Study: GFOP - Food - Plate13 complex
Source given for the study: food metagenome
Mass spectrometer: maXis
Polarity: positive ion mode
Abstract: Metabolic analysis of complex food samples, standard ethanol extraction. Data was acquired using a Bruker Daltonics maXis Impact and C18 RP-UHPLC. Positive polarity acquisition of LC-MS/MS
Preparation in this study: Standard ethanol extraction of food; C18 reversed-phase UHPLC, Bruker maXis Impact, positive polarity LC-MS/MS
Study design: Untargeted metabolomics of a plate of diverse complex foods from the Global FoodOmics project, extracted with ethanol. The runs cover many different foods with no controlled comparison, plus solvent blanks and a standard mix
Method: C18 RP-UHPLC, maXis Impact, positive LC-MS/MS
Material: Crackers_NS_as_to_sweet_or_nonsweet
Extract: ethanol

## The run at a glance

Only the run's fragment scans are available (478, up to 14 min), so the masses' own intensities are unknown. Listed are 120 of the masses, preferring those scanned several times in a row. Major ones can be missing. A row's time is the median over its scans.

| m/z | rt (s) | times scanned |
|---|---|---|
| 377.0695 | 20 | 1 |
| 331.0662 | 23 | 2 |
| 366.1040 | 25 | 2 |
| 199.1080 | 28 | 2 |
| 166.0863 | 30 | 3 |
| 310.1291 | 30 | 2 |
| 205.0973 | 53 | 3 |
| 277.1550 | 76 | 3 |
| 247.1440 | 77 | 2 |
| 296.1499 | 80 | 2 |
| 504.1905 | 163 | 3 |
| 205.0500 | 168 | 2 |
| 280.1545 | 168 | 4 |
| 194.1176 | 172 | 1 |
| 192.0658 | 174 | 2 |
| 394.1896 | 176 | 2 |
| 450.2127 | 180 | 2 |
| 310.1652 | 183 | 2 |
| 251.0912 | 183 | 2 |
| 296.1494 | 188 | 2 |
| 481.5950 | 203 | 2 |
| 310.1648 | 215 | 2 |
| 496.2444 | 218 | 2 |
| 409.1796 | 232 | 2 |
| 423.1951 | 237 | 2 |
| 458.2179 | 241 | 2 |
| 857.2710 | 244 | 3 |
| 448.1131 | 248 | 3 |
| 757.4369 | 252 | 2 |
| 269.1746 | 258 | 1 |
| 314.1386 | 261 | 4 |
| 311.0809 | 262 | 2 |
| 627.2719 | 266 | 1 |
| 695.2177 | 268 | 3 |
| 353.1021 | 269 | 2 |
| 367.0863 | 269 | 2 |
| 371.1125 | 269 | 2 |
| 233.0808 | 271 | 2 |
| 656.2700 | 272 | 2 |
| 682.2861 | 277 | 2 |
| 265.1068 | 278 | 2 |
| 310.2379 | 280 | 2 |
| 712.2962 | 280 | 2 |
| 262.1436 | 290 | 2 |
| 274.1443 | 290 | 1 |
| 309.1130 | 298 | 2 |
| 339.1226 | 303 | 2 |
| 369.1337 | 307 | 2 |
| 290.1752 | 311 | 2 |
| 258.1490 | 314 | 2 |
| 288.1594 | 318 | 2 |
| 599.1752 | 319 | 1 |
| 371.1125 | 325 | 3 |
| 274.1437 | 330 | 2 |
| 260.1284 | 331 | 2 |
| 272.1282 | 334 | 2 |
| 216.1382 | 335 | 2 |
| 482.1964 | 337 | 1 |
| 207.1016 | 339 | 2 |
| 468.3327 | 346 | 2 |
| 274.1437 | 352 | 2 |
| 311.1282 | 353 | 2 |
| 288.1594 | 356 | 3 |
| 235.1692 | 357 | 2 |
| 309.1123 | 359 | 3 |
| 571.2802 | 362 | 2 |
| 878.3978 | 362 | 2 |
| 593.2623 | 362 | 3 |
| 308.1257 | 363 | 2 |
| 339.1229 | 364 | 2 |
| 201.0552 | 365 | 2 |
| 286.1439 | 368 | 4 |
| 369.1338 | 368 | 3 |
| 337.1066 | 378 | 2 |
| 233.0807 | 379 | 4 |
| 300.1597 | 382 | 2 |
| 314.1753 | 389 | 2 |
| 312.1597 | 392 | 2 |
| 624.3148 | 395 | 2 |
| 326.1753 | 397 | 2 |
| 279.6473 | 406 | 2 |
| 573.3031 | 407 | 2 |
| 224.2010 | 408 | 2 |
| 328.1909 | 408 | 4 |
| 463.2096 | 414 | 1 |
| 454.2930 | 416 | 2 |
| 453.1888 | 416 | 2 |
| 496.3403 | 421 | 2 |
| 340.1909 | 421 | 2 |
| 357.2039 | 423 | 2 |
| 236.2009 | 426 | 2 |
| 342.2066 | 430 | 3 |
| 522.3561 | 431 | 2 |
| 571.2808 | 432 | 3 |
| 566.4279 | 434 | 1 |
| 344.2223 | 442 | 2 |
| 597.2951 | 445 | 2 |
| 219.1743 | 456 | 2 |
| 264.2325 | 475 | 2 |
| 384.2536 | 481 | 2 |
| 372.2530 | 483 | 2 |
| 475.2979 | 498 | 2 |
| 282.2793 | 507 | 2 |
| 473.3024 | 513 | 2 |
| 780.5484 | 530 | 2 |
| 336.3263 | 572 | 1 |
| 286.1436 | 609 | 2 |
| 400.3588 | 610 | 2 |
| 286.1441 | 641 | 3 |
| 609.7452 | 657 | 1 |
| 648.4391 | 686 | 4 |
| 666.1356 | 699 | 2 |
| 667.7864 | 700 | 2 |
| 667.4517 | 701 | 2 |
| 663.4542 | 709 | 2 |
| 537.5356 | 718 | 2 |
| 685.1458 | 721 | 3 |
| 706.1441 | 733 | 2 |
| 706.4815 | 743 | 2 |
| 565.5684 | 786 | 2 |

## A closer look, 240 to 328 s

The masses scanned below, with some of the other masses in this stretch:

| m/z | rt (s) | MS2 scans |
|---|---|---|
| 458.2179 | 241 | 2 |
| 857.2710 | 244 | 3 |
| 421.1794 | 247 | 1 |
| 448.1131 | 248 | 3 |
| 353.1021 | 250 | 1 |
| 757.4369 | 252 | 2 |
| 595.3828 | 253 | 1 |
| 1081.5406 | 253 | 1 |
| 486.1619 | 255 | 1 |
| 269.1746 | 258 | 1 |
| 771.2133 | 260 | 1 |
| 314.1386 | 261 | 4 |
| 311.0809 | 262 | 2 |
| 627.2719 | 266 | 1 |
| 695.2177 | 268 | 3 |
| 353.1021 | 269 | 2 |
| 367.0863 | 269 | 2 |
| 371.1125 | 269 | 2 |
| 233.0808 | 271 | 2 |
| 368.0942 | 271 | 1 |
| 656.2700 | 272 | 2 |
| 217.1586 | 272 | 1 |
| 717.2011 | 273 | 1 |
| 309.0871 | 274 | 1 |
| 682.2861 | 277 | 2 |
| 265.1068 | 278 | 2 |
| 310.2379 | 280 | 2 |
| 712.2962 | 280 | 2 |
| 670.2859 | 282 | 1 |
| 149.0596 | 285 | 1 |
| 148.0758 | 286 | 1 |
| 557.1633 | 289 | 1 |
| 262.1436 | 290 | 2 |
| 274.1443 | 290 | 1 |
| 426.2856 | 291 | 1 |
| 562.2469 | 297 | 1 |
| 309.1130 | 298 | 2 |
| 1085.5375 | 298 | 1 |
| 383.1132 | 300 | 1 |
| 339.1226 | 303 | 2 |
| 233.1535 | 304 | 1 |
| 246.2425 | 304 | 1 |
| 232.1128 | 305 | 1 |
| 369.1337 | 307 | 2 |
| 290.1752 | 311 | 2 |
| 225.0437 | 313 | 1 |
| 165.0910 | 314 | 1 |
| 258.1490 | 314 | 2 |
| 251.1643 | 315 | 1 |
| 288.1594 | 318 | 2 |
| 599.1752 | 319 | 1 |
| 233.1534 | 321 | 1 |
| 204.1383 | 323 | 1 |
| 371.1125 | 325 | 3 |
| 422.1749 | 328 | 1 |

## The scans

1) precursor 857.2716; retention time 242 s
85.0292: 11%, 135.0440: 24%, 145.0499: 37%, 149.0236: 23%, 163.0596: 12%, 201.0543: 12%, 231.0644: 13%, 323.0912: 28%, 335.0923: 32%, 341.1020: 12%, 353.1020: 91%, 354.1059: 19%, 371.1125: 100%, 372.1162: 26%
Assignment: Tentatively O=C(c1ccc2c(c1)OCO2)C1COC(c2ccc3c(c2)OCO3)C1COC1OC(CO)C(OC2OC(CO)C(OC3OC(CO)C(O)C(O)C3O)C(O)C2O)C(O)C1O or a related isomer (C38H48O22, [M+H]+).
Fragment ions: m/z 371.1125 C20H19O7+; m/z 353.1020 C20H17O6+; m/z 341.1020 C19H17O6+; m/z 335.0923 C20H15O5+; m/z 323.0912 C19H15O5+; m/z 201.0543 C12H9O3+; m/z 163.0596 C6H11O5+; m/z 149.0236 C8H5O3+; m/z 145.0499 C6H9O4+; m/z 135.0440 C8H7O2+; m/z 85.0292 C4H5O2+

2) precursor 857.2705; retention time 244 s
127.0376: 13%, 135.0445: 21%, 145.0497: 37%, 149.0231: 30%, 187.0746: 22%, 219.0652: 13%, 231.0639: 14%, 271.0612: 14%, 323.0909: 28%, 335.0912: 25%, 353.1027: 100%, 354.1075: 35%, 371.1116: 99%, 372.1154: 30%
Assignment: Tentatively O=C(c1ccc2c(c1)OCO2)C1COC(c2ccc3c(c2)OCO3)C1COC1OC(CO)C(OC2OC(CO)C(OC3OC(CO)C(O)C(O)C3O)C(O)C2O)C(O)C1O or a related isomer (C38H48O22, [M+H]+).
Fragment ions: m/z 371.1116 C20H19O7+; m/z 353.1027 C20H17O6+; m/z 335.0912 C20H15O5+; m/z 323.0909 C19H15O5+; m/z 271.0612 C15H11O5+; m/z 219.0652 C12H11O4+; m/z 187.0746 C12H11O2+; m/z 149.0231 C8H5O3+; m/z 145.0497 C6H9O4+; m/z 135.0445 C8H7O2+

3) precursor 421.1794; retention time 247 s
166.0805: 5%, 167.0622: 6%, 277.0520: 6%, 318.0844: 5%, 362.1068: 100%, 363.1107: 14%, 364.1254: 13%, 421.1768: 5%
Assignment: Best ion formula, uncertain: C21H29N2O5S+.
Fragment ions: m/z 421.1768 precursor; m/z 362.1068 C18H20NO5S+
Structure candidates for C21H29N2O5S [M]+, most likely first: Cc1nc(-c2ccc(OCC(C)C)c(C(=O)OCC[N+](C)(C)C)c2)sc1C(=O)O (in silico) (0.19); none of these (0.81)

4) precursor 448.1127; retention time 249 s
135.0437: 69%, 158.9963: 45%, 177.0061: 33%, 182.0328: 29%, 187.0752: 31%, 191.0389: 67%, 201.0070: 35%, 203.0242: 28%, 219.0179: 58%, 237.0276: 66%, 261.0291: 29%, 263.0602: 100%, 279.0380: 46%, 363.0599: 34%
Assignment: Reads as calcium adduct ion (CaC16H26NO11+).

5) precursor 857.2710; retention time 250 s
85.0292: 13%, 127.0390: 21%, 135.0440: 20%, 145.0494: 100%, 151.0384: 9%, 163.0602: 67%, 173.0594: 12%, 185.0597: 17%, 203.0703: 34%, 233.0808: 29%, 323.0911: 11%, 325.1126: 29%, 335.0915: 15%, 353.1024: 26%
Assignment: Tentatively OCC1OC(OCC2OC(Oc3cc4c(cc3C3OCC5C(c6ccc7c(c6)OCO7)OCC35)OCO4)C(OC3OC(CO)C(O)C(O)C3O)C(O)C2O)C(O)C(O)C1O or a related isomer (C38H48O22, [M+H]+).
Fragment ions: m/z 353.1024 C20H17O6+; m/z 335.0915 C20H15O5+; m/z 325.1126 C12H21O10+; m/z 323.0911 C19H15O5+; m/z 233.0808 C13H13O4+; m/z 203.0703 C12H11O3+; m/z 185.0597 C12H9O2+; m/z 173.0594 C11H9O2+; m/z 163.0602 C6H11O5+; m/z 151.0384 C8H7O3+; m/z 145.0494 C6H9O4+; m/z 135.0440 C8H7O2+; m/z 127.0390 C6H7O3+; m/z 85.0292 C4H5O2+
Structure candidates for C38H48O22 [M+H]+, most likely first: OCC1OC(OCC2OC(Oc3cc4c(cc3C3OCC5C(c6ccc7c(c6)OCO7)OCC35)OCO4)C(OC3OC(CO)C(O)C(O)C3O)C(O)C2O)C(O)C(O)C1O (0.27); OCC1OC(OCC2OC(Oc3cc4c(cc3C3OCC5C(c6ccc7c(c6)OCO7)OCC35)OCO4)C(O)C(OC3OC(CO)C(O)C(O)C3O)C2O)C(O)C(O)C1O (0.12); OCC1OC(OCC2OC(OCC3OC(Oc4cc5c(cc4C4OCC6C(c7ccc8c(c7)OCO8)OCC46)OCO5)C(O)C(O)C3O)C(O)C(O)C2O)C(O)C(O)C1O (0.07); none of these (0.54)

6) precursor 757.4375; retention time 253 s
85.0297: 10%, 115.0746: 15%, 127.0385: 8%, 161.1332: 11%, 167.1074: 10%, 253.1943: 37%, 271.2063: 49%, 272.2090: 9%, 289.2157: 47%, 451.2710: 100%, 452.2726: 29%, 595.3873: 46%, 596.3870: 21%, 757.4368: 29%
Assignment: Tentatively CC1CCC2(OC1)OC1CC3C4CC(OC5OC(CO)C(OC6OC(CO)C(O)C(O)C6O)C(O)C5O)C5CC(O)CCC5(C)C4CCC3(C)C1C2C or a related isomer (C39H64O14, [M+H]+). Likely class: Steroids and steroid derivatives.
Fragment ions: m/z 757.4368 precursor; m/z 451.2710 C25H39O7+; m/z 289.2157 C19H29O2+; m/z 271.2063 C19H27O+; m/z 253.1943 C19H25+; m/z 167.1074 C10H15O2+; m/z 161.1332 C12H17+; m/z 127.0385 C6H7O3+; m/z 115.0746 C6H11O2+

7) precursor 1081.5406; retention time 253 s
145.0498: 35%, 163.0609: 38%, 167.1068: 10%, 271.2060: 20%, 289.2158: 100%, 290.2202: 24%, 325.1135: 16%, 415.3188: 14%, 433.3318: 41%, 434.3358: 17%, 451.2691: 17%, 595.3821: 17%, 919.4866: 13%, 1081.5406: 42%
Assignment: Composition C51H85O24+; not identified further. Likely class: Steroids and steroid derivatives.
Fragment ions: m/z 1081.5406 precursor; m/z 451.2691 C25H39O7+; m/z 433.3318 C27H45O4+; m/z 325.1135 C12H21O10+; m/z 289.2158 C19H29O2+; m/z 271.2060 C19H27O+; m/z 167.1068 C10H15O2+; m/z 163.0609 C6H11O5+; m/z 145.0498 C6H9O4+

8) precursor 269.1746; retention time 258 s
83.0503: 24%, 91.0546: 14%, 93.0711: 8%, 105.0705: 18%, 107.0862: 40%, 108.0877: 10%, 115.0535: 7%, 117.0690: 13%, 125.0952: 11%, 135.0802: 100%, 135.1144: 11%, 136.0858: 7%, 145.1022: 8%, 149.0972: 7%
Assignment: Composition C15H25O4+; not identified further.
Fragment ions: m/z 149.0972 C10H13O+; m/z 145.1022 C11H13+; m/z 135.0802 C9H11O+; m/z 125.0952 C8H13O+; m/z 117.0690 C9H9+; m/z 115.0535 C9H7+; m/z 107.0862 C8H11+; m/z 105.0705 C8H9+; m/z 91.0546 C7H7+

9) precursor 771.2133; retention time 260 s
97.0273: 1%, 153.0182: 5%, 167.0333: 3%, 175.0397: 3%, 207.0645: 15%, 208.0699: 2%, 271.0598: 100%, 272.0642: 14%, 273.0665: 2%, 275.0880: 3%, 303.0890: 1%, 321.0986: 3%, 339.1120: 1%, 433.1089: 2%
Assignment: Composition C37H39O18+; not identified further. Likely class: Flavonoids.
Fragment ions: m/z 271.0598 C15H11O5+; m/z 207.0645 C11H11O4+; m/z 153.0182 C7H5O4+

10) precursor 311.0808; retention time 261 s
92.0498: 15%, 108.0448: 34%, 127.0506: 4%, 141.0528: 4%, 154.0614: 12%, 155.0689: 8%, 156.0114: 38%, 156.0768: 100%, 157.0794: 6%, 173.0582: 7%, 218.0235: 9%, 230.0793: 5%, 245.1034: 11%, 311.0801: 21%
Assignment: Likely Sulfadimethoxine, COc1cc(NS(=O)(=O)c2ccc(N)cc2)nc(OC)n1 (C12H14N4O4S, [M+H]+). Likely class: Benzene and substituted derivatives.
Fragment ions: m/z 311.0801 precursor; m/z 245.1034 C12H13N4O2+; m/z 218.0235 C6H8N3O4S+ from *S(=O)(=O)Nc1cc(OC)nc(OC)n1; m/z 156.0768 C6H10N3O2+ from *Nc1cc(OC)nc(OC)n1; m/z 156.0114 C6H6NO2S+ from *S(=O)(=O)c1ccc(N)cc1; m/z 154.0614 C6H8N3O2+ from *Nc1cc(OC)nc(OC)n1; m/z 108.0448 C6H6NO+; m/z 92.0498 C6H6N+ from *c1ccc(N)cc1
Structure candidates for C12H14N4O4S [M+H]+, most likely first: Sulfadimethoxine, COc1cc(NS(=O)(=O)c2ccc(N)cc2)nc(OC)n1 (0.79); sulphamoprine, COc1cc(OC)nc(NS(=O)(=O)c2ccc(N)cc2)n1 (0.09); Sulfadoxine, COc1ncnc(NS(=O)(=O)c2ccc(N)cc2)c1OC (0.05); none of these (0.07)

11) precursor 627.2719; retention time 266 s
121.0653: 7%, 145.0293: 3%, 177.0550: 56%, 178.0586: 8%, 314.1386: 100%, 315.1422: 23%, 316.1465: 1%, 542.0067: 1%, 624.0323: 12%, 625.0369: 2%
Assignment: Composition C36H39N2O8+; not identified further.
Fragment ions: m/z 314.1386 C18H20NO4+; m/z 177.0550 C10H9O3+; m/z 121.0653 C8H9O+

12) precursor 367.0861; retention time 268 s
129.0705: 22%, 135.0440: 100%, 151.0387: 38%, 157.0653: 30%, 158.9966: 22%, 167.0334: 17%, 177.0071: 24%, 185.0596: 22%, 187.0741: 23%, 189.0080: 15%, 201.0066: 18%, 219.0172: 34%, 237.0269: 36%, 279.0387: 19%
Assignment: Reads as calcium adduct ion (CaC7H23N2O12+).

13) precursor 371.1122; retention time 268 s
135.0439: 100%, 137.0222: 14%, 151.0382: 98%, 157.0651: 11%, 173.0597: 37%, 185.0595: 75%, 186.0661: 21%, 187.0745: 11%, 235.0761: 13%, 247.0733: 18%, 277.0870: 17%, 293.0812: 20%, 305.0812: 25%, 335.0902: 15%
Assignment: Tentatively Oc1c(C2OCC3C(c4ccc5c(c4)OCO5)OCC23)ccc2c1OCO2 or a related isomer (C20H18O7, [M+H]+). Likely class: Furanoid lignans.
Fragment ions: m/z 305.0812 C19H13O4+; m/z 293.0812 C18H13O4+; m/z 277.0870 C18H13O3+; m/z 235.0761 C16H11O2+; m/z 185.0595 C12H9O2+; m/z 173.0597 C11H9O2+; m/z 157.0651 C11H9O+; m/z 151.0382 C8H7O3+; m/z 135.0439 C8H7O2+

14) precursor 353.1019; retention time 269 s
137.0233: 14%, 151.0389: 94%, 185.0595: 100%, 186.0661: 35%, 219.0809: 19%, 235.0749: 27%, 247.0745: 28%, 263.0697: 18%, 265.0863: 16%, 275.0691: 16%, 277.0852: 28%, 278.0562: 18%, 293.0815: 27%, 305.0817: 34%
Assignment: Elutes with scan 13, and the two masses fit one molecule, C20H18O7, as [M+H]+ there and [M+H-H2O]+ here. That would make the ion C20H17O6+.
Fragment ions: m/z 305.0817 C19H13O4+; m/z 293.0815 C18H13O4+; m/z 277.0852 C18H13O3+; m/z 265.0863 C17H13O3+; m/z 263.0697 C17H11O3+; m/z 235.0749 C16H11O2+; m/z 219.0809 C16H11O+; m/z 185.0595 C12H9O2+; m/z 151.0389 C8H7O3+; m/z 137.0233 C7H5O3+

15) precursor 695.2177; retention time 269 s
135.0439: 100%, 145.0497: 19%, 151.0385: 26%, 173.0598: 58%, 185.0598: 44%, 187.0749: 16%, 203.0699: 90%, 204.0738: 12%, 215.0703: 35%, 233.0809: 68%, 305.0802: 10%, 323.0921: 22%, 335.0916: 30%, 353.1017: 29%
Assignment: Likely formula C32H38O17 ([M+H]+, ion C32H39O17+). Likely class: Lignan glycosides.
Fragment ions: m/z 353.1017 C20H17O6+; m/z 335.0916 C20H15O5+; m/z 323.0921 C19H15O5+; m/z 305.0802 C19H13O4+; m/z 233.0809 C13H13O4+; m/z 215.0703 C13H11O3+; m/z 203.0699 C12H11O3+; m/z 187.0749 C12H11O2+; m/z 185.0598 C12H9O2+; m/z 173.0598 C11H9O2+; m/z 151.0385 C8H7O3+; m/z 145.0497 C6H9O4+; m/z 135.0439 C8H7O2+
Structure candidates for C32H38O17 [M+H]+, most likely first: Neocuscutoside C, OCC1OC(OCC2OC(Oc3cc4c(cc3C3OCC5C(c6ccc7c(c6)OCO7)OCC35)OCO4)C(O)C(O)C2O)C(O)C(O)C1O (0.20); Sesaminol glucosyl-(1->2)-glucoside, OCC1OC(OC2C(Oc3cc4c(cc3C3OCC5C(c6ccc7c(c6)OCO7)OCC35)OCO4)OC(CO)C(O)C2O)C(O)C(O)C1O (0.16); OCC1OC(OC2C(CO)OC(Oc3cc4c(cc3C3OCC5C(c6ccc7c(c6)OCO7)OCC35)OCO4)C(O)C2O)C(O)C(O)C1O (0.07); OCC1OC(OC2C(O)C(CO)OC(Oc3cc4c(cc3C3OCC5C(c6ccc7c(c6)OCO7)OCC35)OCO4)C2O)C(O)C(O)C1O (0.04); none of these (0.53)

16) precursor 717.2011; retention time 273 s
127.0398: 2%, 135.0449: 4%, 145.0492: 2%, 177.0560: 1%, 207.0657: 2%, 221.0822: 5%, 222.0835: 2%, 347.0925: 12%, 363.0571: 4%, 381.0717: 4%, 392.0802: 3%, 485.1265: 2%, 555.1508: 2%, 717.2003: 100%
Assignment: Tentatively Sesaminol glucosyl-(1->2)-glucoside, OCC1OC(OC2C(Oc3cc4c(cc3C3OCC5C(c6ccc7c(c6)OCO7)OCC35)OCO4)OC(CO)C(O)C2O)C(O)C(O)C1O or a related isomer (C32H38O17, [M+Na]+). Likely class: Lignan glycosides.
Fragment ions: m/z 717.2003 precursor; m/z 555.1508 C28H27O12+; m/z 485.1265 C19H26NaO13+; m/z 363.0571 C13H15O12+; m/z 347.0925 C21H15O5+; m/z 207.0657 C11H11O4+; m/z 145.0492 C6H9O4+; m/z 135.0449 C8H7O2+; m/z 127.0398 C6H7O3+
Structure candidates for C32H38O17 [M+Na]+, most likely first: Sesaminol glucosyl-(1->2)-glucoside, OCC1OC(OC2C(Oc3cc4c(cc3C3OCC5C(c6ccc7c(c6)OCO7)OCC35)OCO4)OC(CO)C(O)C2O)C(O)C(O)C1O (0.19); Neocuscutoside C, OCC1OC(OCC2OC(Oc3cc4c(cc3C3OCC5C(c6ccc7c(c6)OCO7)OCC35)OCO4)C(O)C(O)C2O)C(O)C(O)C1O (0.05); OCC1OC(OC2C(CO)OC(Oc3cc4c(cc3C3OCC5C(c6ccc7c(c6)OCO7)OCC35)OCO4)C(O)C2O)C(O)C(O)C1O (0.04); OCC1OC(OC2C(O)C(CO)OC(Oc3cc4c(cc3C3OCC5C(c6ccc7c(c6)OCO7)OCC35)OCO4)C2O)C(O)C(O)C1O (0.04); none of these (0.68)

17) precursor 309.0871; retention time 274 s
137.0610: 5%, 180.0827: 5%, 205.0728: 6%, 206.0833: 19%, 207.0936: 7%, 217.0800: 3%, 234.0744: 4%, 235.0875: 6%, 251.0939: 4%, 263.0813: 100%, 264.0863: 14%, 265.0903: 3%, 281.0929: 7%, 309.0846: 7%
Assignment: Likely Flazin, O=C(O)c1cc2c([nH]c3ccccc32)c(-c2ccc(CO)o2)n1 (C17H12N2O4, [M+H]+). Likely class: Harmala alkaloids.
Fragment ions: m/z 309.0846 precursor; m/z 281.0929 C16H13N2O3+; m/z 263.0813 C16H11N2O2+; m/z 235.0875 C15H11N2O+; m/z 206.0833 C14H10N2+•
Structure candidates for C17H12N2O4 [M+H]+, most likely first: Flazin, O=C(O)c1cc2c([nH]c3ccccc32)c(-c2ccc(CO)o2)n1 (0.81); none of these (0.19)

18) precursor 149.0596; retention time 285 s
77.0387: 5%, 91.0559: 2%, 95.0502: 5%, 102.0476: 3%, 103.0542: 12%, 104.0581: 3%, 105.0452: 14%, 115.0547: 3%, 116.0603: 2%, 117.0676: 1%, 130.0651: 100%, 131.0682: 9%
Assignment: Best ion formula, uncertain: C9H9O2+. Much of the strong signal is not assigned to this ion.

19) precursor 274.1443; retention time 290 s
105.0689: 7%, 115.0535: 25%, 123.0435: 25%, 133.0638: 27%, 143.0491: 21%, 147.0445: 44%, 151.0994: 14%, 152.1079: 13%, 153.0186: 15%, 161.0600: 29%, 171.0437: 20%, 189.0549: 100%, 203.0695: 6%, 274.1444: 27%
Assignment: [M+H]+ of C16H19NO3; best candidate, uncertain: O=C(C=CC=Cc1ccc(O)c(O)c1)N1CCCCC1.
Fragment ions: m/z 274.1444 precursor; m/z 203.0695 C12H11O3+; m/z 189.0549 C11H9O3+; m/z 171.0437 C11H7O2+; m/z 161.0600 C10H9O2+; m/z 152.1079 C9H14NO+; m/z 151.0994 C9H13NO+•; m/z 147.0445 C9H7O2+; m/z 143.0491 C10H7O+; m/z 123.0435 C7H7O2+; m/z 115.0535 C9H7+
Structure candidates for C16H19NO3 [M+H]+, most likely first: O=C(C=CC=Cc1ccc(O)c(O)c1)N1CCCCC1 (0.65); O=C(C=CC=Cc1cccc(O)c1O)N1CCCCC1 (in silico) (0.03); none of these (0.32)

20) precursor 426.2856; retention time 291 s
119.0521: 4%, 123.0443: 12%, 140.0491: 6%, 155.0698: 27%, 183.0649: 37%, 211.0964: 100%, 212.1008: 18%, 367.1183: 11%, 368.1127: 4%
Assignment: Best ion formula, uncertain: C23H40NO6+.
Fragment ions: m/z 211.0964 C11H15O4+; m/z 183.0649 C9H11O4+; m/z 155.0698 C8H11O3+; m/z 140.0491 C10H6N+; m/z 123.0443 C7H7O2+

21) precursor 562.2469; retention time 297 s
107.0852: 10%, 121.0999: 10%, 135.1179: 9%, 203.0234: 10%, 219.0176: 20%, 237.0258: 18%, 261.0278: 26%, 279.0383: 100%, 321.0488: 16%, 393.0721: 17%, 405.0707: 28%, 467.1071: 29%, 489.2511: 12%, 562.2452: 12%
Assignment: Low-mass fragments fit 107.0852 C8H11+. Formula: undetermined. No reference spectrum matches.

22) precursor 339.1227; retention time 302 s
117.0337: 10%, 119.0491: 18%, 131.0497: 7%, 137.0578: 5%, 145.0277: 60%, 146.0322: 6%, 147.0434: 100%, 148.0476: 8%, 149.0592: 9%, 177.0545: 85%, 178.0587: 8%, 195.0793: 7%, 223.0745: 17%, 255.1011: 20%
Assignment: [M+H]+ of Demethoxycurcumin (C20H18O5); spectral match. COc1cc(C=CC(=O)CC(=O)C=Cc2ccc(O)cc2)ccc1O. (Phenylpropanoids and polyketides > Diarylheptanoids).
Fragment ions: m/z 255.1011 C16H15O3+; m/z 177.0545 C10H9O3+ feruloyl acylium; m/z 149.0592 C9H9O2+; m/z 147.0434 C9H7O2+ coumaroyl acylium; m/z 145.0277 C9H5O2+; m/z 131.0497 C9H7O+; m/z 119.0491 C8H7O+ from *C=Cc1ccc(O)cc1; m/z 117.0337 C8H5O+

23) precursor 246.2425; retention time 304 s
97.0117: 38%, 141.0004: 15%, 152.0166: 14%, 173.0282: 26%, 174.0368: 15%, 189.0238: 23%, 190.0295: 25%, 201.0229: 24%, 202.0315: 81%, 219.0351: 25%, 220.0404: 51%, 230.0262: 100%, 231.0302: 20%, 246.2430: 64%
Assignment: Composition C14H32NO2+; not identified further. This scan alone may not settle the call. Much of the strong signal is not assigned to this ion.

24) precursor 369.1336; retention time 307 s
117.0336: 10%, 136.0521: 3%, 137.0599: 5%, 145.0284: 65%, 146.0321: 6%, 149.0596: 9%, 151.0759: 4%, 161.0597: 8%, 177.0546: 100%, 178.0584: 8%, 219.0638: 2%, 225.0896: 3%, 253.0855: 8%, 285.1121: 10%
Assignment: Level 2: curcumin | C21H20O6 | [M+H]+ | COc1cc(C=CC(=O)CC(=O)C=Cc2ccc(O)c(OC)c2)ccc1O The spectrum does not separate it from COc1cc(C=CC(=O)C=C(O)C=Cc2ccc(O)c(OC)c2)ccc1O. Compound class: Phenylpropanoids and polyketides / Diarylheptanoids.
Fragment ions: m/z 285.1121 C17H17O4+; m/z 253.0855 C16H13O3+; m/z 177.0546 C10H9O3+; m/z 161.0597 C10H9O2+; m/z 151.0759 C9H11O2+; m/z 149.0596 C9H9O2+; m/z 145.0284 C9H5O2+; m/z 137.0599 C8H9O2+; m/z 117.0336 C8H5O+

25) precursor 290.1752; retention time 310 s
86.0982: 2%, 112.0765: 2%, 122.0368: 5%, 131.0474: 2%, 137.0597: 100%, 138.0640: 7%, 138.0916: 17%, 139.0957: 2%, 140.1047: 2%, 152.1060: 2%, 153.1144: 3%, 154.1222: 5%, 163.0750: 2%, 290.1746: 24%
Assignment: Composition C17H24NO3+; not identified further. Likely class: Phenols.
Fragment ions: m/z 290.1746 precursor; m/z 154.1222 C9H16NO+; m/z 138.0916 C8H12NO+; m/z 137.0597 C8H9O2+

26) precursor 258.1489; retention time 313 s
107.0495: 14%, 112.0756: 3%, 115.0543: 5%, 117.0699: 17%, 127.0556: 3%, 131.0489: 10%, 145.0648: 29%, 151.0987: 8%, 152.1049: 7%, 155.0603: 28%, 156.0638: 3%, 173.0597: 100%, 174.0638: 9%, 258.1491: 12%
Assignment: Composition C16H20NO2+; not identified further.
Fragment ions: m/z 258.1491 precursor; m/z 173.0597 C11H9O2+; m/z 145.0648 C10H9O+; m/z 131.0489 C9H7O+; m/z 117.0699 C9H9+; m/z 115.0543 C9H7+; m/z 107.0495 C7H7O+

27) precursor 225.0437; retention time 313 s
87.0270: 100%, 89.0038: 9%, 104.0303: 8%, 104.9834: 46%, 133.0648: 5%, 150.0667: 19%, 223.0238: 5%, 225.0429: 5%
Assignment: Best ion formula, uncertain: C8H17OS3+. Likely class: Sulfoxides.
Fragment ions: m/z 225.0429 precursor; m/z 104.9834 C3H5S2+; m/z 87.0270 C4H7S+
Structure candidates for C8H16OS3 [M+H]+, most likely first: Foetisulfide A, CCC(C)SSCC=C[S+](C)[O-] (0.43); none of these (0.57)

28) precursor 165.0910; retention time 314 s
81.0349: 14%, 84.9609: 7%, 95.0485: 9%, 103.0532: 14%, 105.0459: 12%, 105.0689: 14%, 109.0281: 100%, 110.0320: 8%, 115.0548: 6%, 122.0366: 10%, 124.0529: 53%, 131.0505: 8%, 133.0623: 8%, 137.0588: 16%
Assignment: Mass differences fit C2H4 to 137.0588, C4H8 to 109.0281, C2H4O2 to 105.0689. Low-mass fragments fit 109.0281 C6H5O2+. Formula: undetermined. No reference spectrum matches.

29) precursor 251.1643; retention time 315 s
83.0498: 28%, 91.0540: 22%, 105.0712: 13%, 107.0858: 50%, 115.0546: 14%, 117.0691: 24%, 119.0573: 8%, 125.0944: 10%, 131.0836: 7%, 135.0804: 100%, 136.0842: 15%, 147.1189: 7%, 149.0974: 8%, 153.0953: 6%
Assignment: Composition C15H23O3+; not identified further.
Fragment ions: m/z 135.0804 C9H11O+; m/z 117.0691 C9H9+; m/z 115.0546 C9H7+; m/z 107.0858 C8H11+; m/z 91.0540 C7H7+; m/z 83.0498 C5H7O+

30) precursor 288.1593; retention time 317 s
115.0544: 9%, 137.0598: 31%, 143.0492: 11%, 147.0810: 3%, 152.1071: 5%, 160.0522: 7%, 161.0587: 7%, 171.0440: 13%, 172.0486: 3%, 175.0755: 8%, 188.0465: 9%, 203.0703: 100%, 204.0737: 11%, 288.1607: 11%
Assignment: Composition C17H22NO3+; not identified further. Likely class: Phenols.
Fragment ions: m/z 288.1607 precursor; m/z 203.0703 C12H11O3+; m/z 175.0755 C11H11O2+; m/z 171.0440 C11H7O2+; m/z 152.1071 C9H14NO+; m/z 143.0492 C10H7O+; m/z 137.0598 C8H9O2+; m/z 115.0544 C9H7+

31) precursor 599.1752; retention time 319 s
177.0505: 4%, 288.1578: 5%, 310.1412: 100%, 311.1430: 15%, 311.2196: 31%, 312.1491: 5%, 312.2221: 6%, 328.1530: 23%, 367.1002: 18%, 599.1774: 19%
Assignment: Likely formula C28H32O13 ([M+Na]+, ion C28H32NaO13+). This scan alone may not settle the call.
Fragment ions: m/z 599.1774 precursor; m/z 367.1002 C15H20NaO9+; m/z 328.1530 C16H24O7+•; m/z 310.1412 C16H22O6+•

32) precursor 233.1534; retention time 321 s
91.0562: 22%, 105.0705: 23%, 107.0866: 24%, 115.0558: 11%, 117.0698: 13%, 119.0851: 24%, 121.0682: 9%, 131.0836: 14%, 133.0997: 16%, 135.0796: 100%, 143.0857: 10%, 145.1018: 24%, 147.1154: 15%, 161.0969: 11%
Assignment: Best ion formula, uncertain: C15H21O2+. The call may need more than this one scan.
Fragment ions: m/z 161.0969 C11H13O+; m/z 145.1018 C11H13+; m/z 143.0857 C11H11+; m/z 135.0796 C9H11O+; m/z 119.0851 C9H11+; m/z 117.0698 C9H9+; m/z 107.0866 C8H11+; m/z 105.0705 C8H9+
Structure candidates for C15H20O2 [M+H]+, most likely first: CC(C)=CC(=O)CC(C)c1ccc(C)cc1O (0.06); Turmeronol A, CC(C)=CC(=O)CC(C)c1ccc(C)c(O)c1 (0.04); none of these (0.90)

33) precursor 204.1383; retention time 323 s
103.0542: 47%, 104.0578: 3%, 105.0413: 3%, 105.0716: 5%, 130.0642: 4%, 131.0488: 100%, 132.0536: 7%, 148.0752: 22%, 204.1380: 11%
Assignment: Likely formula C13H17NO ([M+H]+, ion C13H18NO+). Likely class: Cinnamic acids and derivatives.
Fragment ions: m/z 204.1380 precursor; m/z 148.0752 C9H10NO+; m/z 131.0488 C9H7O+; m/z 103.0542 C8H7+
Structure candidates for C13H17NO [M+H]+, most likely first: CC(C)CNC(=O)C=Cc1ccccc1 (0.35); N-butyl-3-phenylprop-2-enamide, CCCCNC(=O)C=Cc1ccccc1 (0.08); none of these (0.57)

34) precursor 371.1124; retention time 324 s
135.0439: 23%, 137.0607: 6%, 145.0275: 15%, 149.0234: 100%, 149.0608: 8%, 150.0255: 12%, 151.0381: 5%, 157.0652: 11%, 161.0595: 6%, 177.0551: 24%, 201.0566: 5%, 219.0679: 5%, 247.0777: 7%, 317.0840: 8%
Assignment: Formula: undetermined. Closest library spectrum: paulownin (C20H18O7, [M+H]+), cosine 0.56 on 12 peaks; too weak to name it.

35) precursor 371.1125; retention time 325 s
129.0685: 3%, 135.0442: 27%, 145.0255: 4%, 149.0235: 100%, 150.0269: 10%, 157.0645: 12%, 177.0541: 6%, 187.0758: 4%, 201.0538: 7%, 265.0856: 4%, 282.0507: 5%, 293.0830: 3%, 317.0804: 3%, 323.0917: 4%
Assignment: Likely formula C20H18O7 ([M+H]+, ion C20H19O7+). Likely class: Furanoid lignans.
Fragment ions: m/z 323.0917 C19H15O5+; m/z 265.0856 C17H13O3+; m/z 187.0758 C12H11O2+; m/z 177.0541 C10H9O3+; m/z 157.0645 C11H9O+; m/z 149.0235 C8H5O3+; m/z 135.0442 C8H7O2+
Structure candidates for C20H18O7 [M+H]+, most likely first: Sesaminone, O=C(c1ccc2c(c1)OCO2)C1COC(c2ccc3c(c2)OCO3)C1CO (0.15); 4-Hydroxysesamin, OC1OC(c2ccc3c(c2)OCO3)C2COC(c3ccc4c(c3)OCO4)C12 (0.09); paulownin, OC12COC(c3ccc4c(c3)OCO4)C1COC2c1ccc2c(c1)OCO2 (0.07); OC1OCC2C(c3ccc4c(c3)OCO4)OC(c3ccc4c(c3)OCO4)C12 (0.03); OC1(c2ccc3c(c2)OCO3)OCC2C(c3ccc4c(c3)OCO4)OCC21 (in silico) (0.03); none of these (0.63)

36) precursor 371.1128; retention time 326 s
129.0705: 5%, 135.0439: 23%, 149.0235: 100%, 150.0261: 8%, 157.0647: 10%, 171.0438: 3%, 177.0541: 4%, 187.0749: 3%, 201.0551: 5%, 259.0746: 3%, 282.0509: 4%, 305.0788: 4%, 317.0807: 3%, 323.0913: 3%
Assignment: Likely formula C20H18O7 ([M+H]+, ion C20H19O7+). Likely class: Furanoid lignans.
Fragment ions: m/z 201.0551 C12H9O3+; m/z 157.0647 C11H9O+; m/z 149.0235 C8H5O3+; m/z 135.0439 C8H7O2+; m/z 129.0705 C10H9+
Structure candidates for C20H18O7 [M+H]+, most likely first: Sesaminone, O=C(c1ccc2c(c1)OCO2)C1COC(c2ccc3c(c2)OCO3)C1CO (0.15); 4-Hydroxysesamin, OC1OC(c2ccc3c(c2)OCO3)C2COC(c3ccc4c(c3)OCO4)C12 (0.09); paulownin, OC12COC(c3ccc4c(c3)OCO4)C1COC2c1ccc2c(c1)OCO2 (0.07); OC1OCC2C(c3ccc4c(c3)OCO4)OC(c3ccc4c(c3)OCO4)C12 (0.03); OC1(c2ccc3c(c2)OCO3)OCC2C(c3ccc4c(c3)OCO4)OCC21 (in silico) (0.03); none of these (0.63)

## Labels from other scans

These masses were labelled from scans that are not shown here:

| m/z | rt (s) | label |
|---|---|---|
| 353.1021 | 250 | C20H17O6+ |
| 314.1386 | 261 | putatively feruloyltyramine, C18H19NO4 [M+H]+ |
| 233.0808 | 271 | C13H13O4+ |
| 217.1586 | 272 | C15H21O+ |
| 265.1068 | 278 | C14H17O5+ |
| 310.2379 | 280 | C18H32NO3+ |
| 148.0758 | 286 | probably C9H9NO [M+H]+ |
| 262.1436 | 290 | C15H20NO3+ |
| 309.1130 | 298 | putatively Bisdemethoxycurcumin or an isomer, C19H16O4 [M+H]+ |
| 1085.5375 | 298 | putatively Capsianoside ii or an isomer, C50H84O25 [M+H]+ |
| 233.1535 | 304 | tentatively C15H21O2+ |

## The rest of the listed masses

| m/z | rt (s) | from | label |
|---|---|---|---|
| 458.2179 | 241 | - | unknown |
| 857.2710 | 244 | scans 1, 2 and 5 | tentatively O=C(c1ccc2c(c1)OCO2)C1COC(c2ccc3c(c2)OCO3)C1COC1OC(CO)C(OC2OC(CO)C(OC3OC(CO)C(O)C(O)C3O)C(O)C2O)C(O)C1O or an isomer, C38H48O22 [M+H]+ |
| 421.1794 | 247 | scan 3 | tentatively C21H29N2O5S+ |
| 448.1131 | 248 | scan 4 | probably a calcium adduct ion |
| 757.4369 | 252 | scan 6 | tentatively CC1CCC2(OC1)OC1CC3C4CC(OC5OC(CO)C(OC6OC(CO)C(O)C(O)C6O)C(O)C5O)C5CC(O)CCC5(C)C4CCC3(C)C1C2C or an isomer, C39H64O14 [M+H]+ |
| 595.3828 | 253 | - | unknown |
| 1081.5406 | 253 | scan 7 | C51H85O24+ |
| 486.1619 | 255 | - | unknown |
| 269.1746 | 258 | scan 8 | C15H25O4+ |
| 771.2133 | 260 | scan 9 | C37H39O18+ |
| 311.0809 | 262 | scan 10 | likely Sulfadimethoxine, C12H14N4O4S [M+H]+, often an added standard |
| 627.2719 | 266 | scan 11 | C36H39N2O8+ |
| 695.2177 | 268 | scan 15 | probably C32H38O17 [M+H]+ |
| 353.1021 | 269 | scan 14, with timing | probably [M+H-H2O]+ of the molecule that gives 371.1125 (C20H18O7) |
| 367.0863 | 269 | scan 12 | probably a calcium adduct ion |
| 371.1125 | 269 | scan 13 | tentatively Oc1c(C2OCC3C(c4ccc5c(c4)OCO5)OCC23)ccc2c1OCO2 or an isomer, C20H18O7 [M+H]+ |
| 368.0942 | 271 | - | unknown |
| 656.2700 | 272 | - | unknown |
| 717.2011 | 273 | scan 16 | tentatively Sesaminol glucosyl-(1->2)-glucoside or an isomer, C32H38O17 [M+Na]+ |
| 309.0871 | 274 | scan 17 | likely Flazin, C17H12N2O4 [M+H]+ |
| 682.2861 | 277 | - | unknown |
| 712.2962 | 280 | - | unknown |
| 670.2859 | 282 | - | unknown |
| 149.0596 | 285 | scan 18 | tentatively C9H9O2+ (the spectrum may be mixed) |
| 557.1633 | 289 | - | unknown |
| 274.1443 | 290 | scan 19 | tentatively O=C(C=CC=Cc1ccc(O)c(O)c1)N1CCCCC1, C16H19NO3 [M+H]+ |
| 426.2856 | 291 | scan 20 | tentatively C23H40NO6+ |
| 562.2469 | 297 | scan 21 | unknown |
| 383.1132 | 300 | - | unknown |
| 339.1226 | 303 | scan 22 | putatively Demethoxycurcumin, C20H18O5 [M+H]+ |
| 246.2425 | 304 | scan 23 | probably C14H32NO2+ (the spectrum may be mixed) |
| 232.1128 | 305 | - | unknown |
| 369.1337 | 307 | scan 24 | putatively curcumin or an isomer, C21H20O6 [M+H]+ |
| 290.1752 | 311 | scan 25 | C17H24NO3+ |
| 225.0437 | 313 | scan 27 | tentatively C8H17OS3+ |
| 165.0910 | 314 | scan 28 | unknown |
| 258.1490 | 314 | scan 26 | C16H20NO2+ |
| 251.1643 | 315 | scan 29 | C15H23O3+ |
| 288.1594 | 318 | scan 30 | C17H22NO3+ |
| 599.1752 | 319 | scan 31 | probably C28H32O13 [M+Na]+ |
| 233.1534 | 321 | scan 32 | tentatively C15H21O2+ |
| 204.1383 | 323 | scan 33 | probably C13H17NO [M+H]+ |
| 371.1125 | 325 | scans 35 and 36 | probably C20H18O7 [M+H]+ |
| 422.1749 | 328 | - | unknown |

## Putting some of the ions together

- At 269 s, 2 masses probably come from one molecule, tentatively Oc1c(C2OCC3C(c4ccc5c(c4)OCO5)OCC23)ccc2c1OCO2 or an isomer (C20H18O7): 371.1125 [M+H]+ and 353.1021 [M+H-H2O]+.